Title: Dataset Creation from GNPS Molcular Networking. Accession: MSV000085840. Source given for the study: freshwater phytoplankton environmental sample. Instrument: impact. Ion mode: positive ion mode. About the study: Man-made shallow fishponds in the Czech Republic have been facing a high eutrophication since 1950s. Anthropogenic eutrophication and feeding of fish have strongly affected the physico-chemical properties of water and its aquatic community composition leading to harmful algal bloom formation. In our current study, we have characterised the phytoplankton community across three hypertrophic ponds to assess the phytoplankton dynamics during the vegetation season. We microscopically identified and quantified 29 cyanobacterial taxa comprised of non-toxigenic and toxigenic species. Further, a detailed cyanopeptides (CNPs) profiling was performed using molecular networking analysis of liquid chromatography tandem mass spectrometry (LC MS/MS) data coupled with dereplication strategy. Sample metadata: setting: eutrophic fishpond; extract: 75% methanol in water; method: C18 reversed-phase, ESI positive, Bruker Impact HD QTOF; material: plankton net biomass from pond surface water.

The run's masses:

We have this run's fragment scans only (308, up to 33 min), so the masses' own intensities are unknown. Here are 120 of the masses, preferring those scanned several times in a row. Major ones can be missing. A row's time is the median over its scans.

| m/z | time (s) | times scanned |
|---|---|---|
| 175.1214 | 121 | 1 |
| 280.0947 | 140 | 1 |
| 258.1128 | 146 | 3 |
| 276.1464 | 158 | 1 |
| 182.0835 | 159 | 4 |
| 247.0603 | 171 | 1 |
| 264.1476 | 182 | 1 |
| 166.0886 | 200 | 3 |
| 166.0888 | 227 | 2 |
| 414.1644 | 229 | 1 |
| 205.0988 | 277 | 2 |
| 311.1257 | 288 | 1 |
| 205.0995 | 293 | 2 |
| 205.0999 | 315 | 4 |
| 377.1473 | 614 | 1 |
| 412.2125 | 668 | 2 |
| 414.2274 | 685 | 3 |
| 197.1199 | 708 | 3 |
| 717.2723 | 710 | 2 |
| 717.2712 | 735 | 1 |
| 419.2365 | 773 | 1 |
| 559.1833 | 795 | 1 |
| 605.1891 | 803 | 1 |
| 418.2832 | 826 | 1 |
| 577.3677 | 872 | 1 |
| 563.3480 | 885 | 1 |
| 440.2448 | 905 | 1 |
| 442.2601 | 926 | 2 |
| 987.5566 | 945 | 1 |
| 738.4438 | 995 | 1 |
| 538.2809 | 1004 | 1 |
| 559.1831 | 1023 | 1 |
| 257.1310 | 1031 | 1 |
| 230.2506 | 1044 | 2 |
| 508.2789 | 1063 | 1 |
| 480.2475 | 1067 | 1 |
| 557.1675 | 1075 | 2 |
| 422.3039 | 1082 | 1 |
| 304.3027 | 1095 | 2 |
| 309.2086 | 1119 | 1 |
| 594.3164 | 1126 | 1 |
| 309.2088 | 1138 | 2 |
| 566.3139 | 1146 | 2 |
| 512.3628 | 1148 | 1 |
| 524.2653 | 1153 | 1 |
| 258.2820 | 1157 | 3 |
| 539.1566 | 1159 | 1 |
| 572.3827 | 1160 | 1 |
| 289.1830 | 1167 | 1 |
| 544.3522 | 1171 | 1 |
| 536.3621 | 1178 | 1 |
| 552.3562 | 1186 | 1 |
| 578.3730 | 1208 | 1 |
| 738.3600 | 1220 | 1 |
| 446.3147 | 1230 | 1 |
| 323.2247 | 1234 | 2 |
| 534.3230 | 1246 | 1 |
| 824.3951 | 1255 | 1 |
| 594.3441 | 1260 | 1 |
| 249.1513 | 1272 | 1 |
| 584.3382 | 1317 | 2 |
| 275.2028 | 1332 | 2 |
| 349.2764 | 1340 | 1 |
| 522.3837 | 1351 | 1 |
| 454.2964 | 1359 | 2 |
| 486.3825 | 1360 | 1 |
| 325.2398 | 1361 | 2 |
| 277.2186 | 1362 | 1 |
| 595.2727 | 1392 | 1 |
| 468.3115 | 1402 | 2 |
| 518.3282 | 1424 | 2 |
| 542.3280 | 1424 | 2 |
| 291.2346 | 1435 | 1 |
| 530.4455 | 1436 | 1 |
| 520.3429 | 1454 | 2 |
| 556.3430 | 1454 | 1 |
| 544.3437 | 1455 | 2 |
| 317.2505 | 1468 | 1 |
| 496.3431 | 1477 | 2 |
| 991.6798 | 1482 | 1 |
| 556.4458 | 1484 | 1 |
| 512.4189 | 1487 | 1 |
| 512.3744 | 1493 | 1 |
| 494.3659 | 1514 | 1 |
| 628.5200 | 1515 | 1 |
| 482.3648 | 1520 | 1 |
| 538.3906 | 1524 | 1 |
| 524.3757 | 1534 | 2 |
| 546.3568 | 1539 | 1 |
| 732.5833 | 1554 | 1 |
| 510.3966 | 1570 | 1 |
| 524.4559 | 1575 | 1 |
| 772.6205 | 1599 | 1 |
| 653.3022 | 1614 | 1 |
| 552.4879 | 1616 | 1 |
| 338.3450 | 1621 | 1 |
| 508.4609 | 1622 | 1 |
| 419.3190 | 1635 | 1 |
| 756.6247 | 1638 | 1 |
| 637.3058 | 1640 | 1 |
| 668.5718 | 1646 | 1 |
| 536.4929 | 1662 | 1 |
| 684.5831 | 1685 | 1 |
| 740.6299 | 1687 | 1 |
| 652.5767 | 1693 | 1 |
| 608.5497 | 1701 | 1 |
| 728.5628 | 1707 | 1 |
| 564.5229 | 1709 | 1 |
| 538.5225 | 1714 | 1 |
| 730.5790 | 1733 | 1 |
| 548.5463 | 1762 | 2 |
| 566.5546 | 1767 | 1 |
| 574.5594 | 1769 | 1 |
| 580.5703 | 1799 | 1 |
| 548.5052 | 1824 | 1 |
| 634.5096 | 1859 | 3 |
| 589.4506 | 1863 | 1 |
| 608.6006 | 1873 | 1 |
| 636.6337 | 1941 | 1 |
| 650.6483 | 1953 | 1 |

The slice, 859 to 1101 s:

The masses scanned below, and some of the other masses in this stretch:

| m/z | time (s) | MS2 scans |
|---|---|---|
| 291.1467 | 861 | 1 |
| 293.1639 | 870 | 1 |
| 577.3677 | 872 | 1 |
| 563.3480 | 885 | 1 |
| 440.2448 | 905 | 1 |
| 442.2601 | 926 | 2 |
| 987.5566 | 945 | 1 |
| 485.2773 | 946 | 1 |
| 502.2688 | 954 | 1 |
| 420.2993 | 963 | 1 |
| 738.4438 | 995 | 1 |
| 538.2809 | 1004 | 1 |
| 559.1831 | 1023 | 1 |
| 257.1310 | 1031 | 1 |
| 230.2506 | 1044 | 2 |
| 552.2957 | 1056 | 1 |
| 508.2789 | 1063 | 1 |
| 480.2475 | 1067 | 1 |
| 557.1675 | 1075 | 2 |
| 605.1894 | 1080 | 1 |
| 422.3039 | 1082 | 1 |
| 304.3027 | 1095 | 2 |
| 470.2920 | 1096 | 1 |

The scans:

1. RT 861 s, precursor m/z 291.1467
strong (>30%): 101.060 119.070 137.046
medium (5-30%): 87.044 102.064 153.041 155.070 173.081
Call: C13H23O7+; most likely C13H22O7 as [M+H]+. No structure assigned. Estimated probability 0.94.
Annotated peaks:
- 87.044: C4H7O2+
- 101.060: C5H9O2+
- 119.070: C5H11O3+
- 155.070: C8H11O3+
- 173.081: C8H13O4+
Candidates for C13H22O7 [M+H]+, with the chance of each:
- COC(=O)CC(C)OC(=O)CC(C)OC(=O)CC(C)O (0.31)
- something else (0.69)

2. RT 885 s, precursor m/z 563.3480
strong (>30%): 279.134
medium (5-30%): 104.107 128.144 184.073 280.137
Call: Small ions: 104.107 C5H14NO+. Formula candidates: C29H47N4O7+ 0.08. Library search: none.

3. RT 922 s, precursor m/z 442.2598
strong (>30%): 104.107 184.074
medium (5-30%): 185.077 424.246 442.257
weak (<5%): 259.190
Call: Tentatively the lipid LPC 11:0;O (C19H40NO8P, [M+H]+). Estimated probability 0.62.
Annotated peaks:
- 104.107: C5H14NO+
- 184.074: C5H15NO4P+
- 424.246: C19H39NO7P+ loss of H2O
- 442.257: C19H41NO8P+ precursor

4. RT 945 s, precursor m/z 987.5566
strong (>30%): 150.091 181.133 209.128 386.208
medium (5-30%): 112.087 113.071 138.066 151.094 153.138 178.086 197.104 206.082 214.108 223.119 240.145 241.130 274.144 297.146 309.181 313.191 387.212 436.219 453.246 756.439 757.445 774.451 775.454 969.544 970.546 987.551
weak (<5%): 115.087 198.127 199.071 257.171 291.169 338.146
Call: Small ions: 153.138 C9H17N2+, 150.091 C9H12NO+, 138.066 C6H8N3O+, 113.071 C5H9N2O+, 112.087 C5H10N3+. No formula scored well. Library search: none.

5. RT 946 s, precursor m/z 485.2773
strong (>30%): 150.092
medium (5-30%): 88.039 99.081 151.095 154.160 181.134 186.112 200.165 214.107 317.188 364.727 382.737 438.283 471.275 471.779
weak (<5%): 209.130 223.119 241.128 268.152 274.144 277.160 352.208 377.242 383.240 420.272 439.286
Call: Small ions: 150.092 C9H12NO+, 99.081 C6H11O+, 88.039 C3H6NO2+. No formula scored well. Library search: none.

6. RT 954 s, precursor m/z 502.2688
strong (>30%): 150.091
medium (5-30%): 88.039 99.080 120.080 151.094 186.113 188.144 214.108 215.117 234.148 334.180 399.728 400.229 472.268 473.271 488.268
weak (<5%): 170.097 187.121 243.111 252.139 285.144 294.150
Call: Small ions: 150.091 C9H12NO+, 120.080 C8H10N+, 99.080 C6H11O+, 88.039 C3H6NO2+. No formula scored well. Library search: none.

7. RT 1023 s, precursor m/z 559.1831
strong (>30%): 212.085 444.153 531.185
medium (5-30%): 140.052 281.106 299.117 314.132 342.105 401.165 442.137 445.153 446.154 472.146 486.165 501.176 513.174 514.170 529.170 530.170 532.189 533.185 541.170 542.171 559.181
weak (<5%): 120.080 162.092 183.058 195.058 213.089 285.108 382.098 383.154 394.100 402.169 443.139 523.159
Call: C25H31N6O5S2+; most likely C25H30N6O5S2 as [M+H]+. No structure assigned. Estimated probability 0.96.
Annotated peaks:
- 120.080: C8H10N+
- 140.052: C7H10NS+
- 183.058: C8H11N2OS+
- 212.085: C9H14N3OS+
- 299.117: C12H19N4O3S+
- 442.137: C21H24N5O2S2+
- 443.139: C21H23N4O5S+
- 445.153: C21H25N4O5S+
- 513.174: C24H29N6O3S2+ loss of CH2O2
- 529.170: C24H29N6O4S2+ loss of CH2O
- 531.185: C24H31N6O4S2+ loss of CO
- 541.170: C25H29N6O4S2+ loss of H2O
- 559.181: C25H31N6O5S2+ precursor

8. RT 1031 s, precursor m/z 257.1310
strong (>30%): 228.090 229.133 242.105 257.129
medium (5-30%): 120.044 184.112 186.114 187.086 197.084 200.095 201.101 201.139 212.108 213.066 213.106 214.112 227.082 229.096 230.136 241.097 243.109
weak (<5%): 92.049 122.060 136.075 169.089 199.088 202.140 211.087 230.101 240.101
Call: Composition C15H17N2O2+; not identified further. Estimated probability 1.00.
Annotated peaks:
- 120.044: C7H6NO+
- 122.060: C7H8NO+
- 184.112: C13H14N+ loss of C2H3NO2
- 187.086: C11H11N2O+ loss of C4H6O
- 200.095: C12H12N2O+•
- 201.101: C12H13N2O+ loss of C3H4O
- 201.139: C13H17N2+ loss of C2O2
- 212.108: C14H14NO+ loss of CH3NO
- 213.066: C12H9N2O2+ loss of C3H8
- 227.082: C13H11N2O2+ loss of C2H6
- 228.090: C13H12N2O2+•
- 229.096: C13H13N2O2+ loss of C2H4
- 229.133: C14H17N2O+ loss of CO
- 241.097: C14H13N2O2+ loss of CH4
- 242.105: C14H14N2O2+•
- 257.129: C15H17N2O2+ precursor

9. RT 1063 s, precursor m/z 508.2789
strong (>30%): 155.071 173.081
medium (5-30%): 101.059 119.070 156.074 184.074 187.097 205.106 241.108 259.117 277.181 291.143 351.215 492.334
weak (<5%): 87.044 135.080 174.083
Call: C23H42NO11+; most likely C23H38O11 as [M+NH4]+. No structure assigned. Estimated probability 0.94. Likely class: Carboxylic acids and derivatives.
Annotated peaks:
- 87.044: C4H7O2+
- 101.059: C5H9O2+
- 119.070: C5H11O3+
- 135.080: C9H11O+
- 155.071: C8H11O3+
- 173.081: C8H13O4+
- 187.097: C9H15O4+
- 205.106: C9H17O5+
- 241.108: C12H17O5+
- 259.117: C12H19O6+
- 291.143: C13H23O7+

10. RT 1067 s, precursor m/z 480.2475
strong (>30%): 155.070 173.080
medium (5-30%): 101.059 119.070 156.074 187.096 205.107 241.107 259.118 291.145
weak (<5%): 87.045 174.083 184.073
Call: C21H38NO11+; most likely C21H34O11 as [M+NH4]+. No structure assigned. Estimated probability 0.98. Likely class: Carboxylic acids and derivatives.
Annotated peaks:
- 87.045: C4H7O2+
- 101.059: C5H9O2+
- 119.070: C5H11O3+
- 155.070: C8H11O3+
- 173.080: C8H13O4+
- 187.096: C9H15O4+
- 205.107: C9H17O5+
- 241.107: C12H17O5+
- 259.118: C12H19O6+
- 291.145: C13H23O7+
Candidates for C21H34O11 [M+NH4]+, with the chance of each:
- COC(=O)CC(C)OC(=O)CC(C)OC(=O)CC(C)OC(=O)CC(C)OC(=O)CC(C)O (in silico) (0.18)
- something else (0.82)

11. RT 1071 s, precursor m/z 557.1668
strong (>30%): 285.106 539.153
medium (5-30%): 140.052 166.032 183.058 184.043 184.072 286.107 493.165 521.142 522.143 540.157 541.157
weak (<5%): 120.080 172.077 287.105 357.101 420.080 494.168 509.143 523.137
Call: Mass differences fit H2O to 539.153, 2 H2O to 521.142. No formula scored well. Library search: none.

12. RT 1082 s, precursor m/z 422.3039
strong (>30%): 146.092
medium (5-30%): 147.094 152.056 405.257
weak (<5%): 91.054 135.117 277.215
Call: Small ions: 146.092 C5H12N3O2+. Formula candidates: C23H40N3O4+ 0.15. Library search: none.

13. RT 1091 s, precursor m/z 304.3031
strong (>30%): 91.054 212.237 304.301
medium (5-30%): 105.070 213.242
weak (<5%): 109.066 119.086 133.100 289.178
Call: Benzododecinium, CCCCCCCCCCCC[N+](C)(C)Cc1ccccc1 or a close isomer (C21H38N, [M]+). Estimated probability 0.94. Likely class: Benzene and substituted derivatives.
Annotated peaks:
- 91.054: C7H7+
- 105.070: C8H9+
- 119.086: C9H11+
- 133.100: C10H13+
- 212.237: C14H30N+ loss of C7H8
- 304.301: C21H38N+ precursor

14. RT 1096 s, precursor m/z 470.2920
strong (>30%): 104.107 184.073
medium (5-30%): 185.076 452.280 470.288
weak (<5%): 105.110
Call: Tentatively the lipid LPC 13:0;O (C21H44NO8P, [M+H]+). Estimated probability 0.78.
Annotated peaks:
- 104.107: C5H14NO+
- 184.073: C5H15NO4P+
- 470.288: C21H45NO8P+ precursor

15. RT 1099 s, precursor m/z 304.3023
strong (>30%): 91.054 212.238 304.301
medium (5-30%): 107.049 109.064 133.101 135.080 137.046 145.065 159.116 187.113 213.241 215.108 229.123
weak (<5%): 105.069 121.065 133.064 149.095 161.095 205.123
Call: Composition C21H38N+; not identified further. Estimated probability 0.99. Likely class: Benzene and substituted derivatives.
Annotated peaks:
- 91.054: C7H7+
- 105.069: C8H9+
- 133.101: C10H13+
- 159.116: C12H15+
- 212.238: C14H30N+ loss of C7H8
- 304.301: C21H38N+ precursor

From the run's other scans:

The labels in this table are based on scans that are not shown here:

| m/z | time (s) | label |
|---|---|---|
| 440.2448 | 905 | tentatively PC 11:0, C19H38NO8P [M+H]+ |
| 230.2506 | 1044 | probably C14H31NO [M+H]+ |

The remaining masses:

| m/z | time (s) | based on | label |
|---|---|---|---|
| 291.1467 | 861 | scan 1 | probably C13H22O7 [M+H]+ |
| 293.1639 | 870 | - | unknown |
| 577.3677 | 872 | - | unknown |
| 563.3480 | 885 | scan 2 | unknown |
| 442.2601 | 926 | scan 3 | tentatively LPC 11:0;O, C19H40NO8P [M+H]+ |
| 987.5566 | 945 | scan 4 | unknown |
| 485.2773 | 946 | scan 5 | unknown |
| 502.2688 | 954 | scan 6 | unknown |
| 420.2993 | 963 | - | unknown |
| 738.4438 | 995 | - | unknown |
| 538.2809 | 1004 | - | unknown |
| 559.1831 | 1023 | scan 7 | probably C25H30N6O5S2 [M+H]+ |
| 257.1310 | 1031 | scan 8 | C15H17N2O2+ |
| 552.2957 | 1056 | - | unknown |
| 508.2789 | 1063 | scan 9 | probably C23H38O11 [M+NH4]+ |
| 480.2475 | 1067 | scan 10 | probably C21H34O11 [M+NH4]+ |
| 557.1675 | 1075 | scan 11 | unknown |
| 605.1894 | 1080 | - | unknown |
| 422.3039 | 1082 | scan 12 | unknown |
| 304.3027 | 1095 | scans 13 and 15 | Benzododecinium or an isomer, C21H38N [M]+, usually a lab contaminant |
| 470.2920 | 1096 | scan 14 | tentatively LPC 13:0;O, C21H44NO8P [M+H]+ |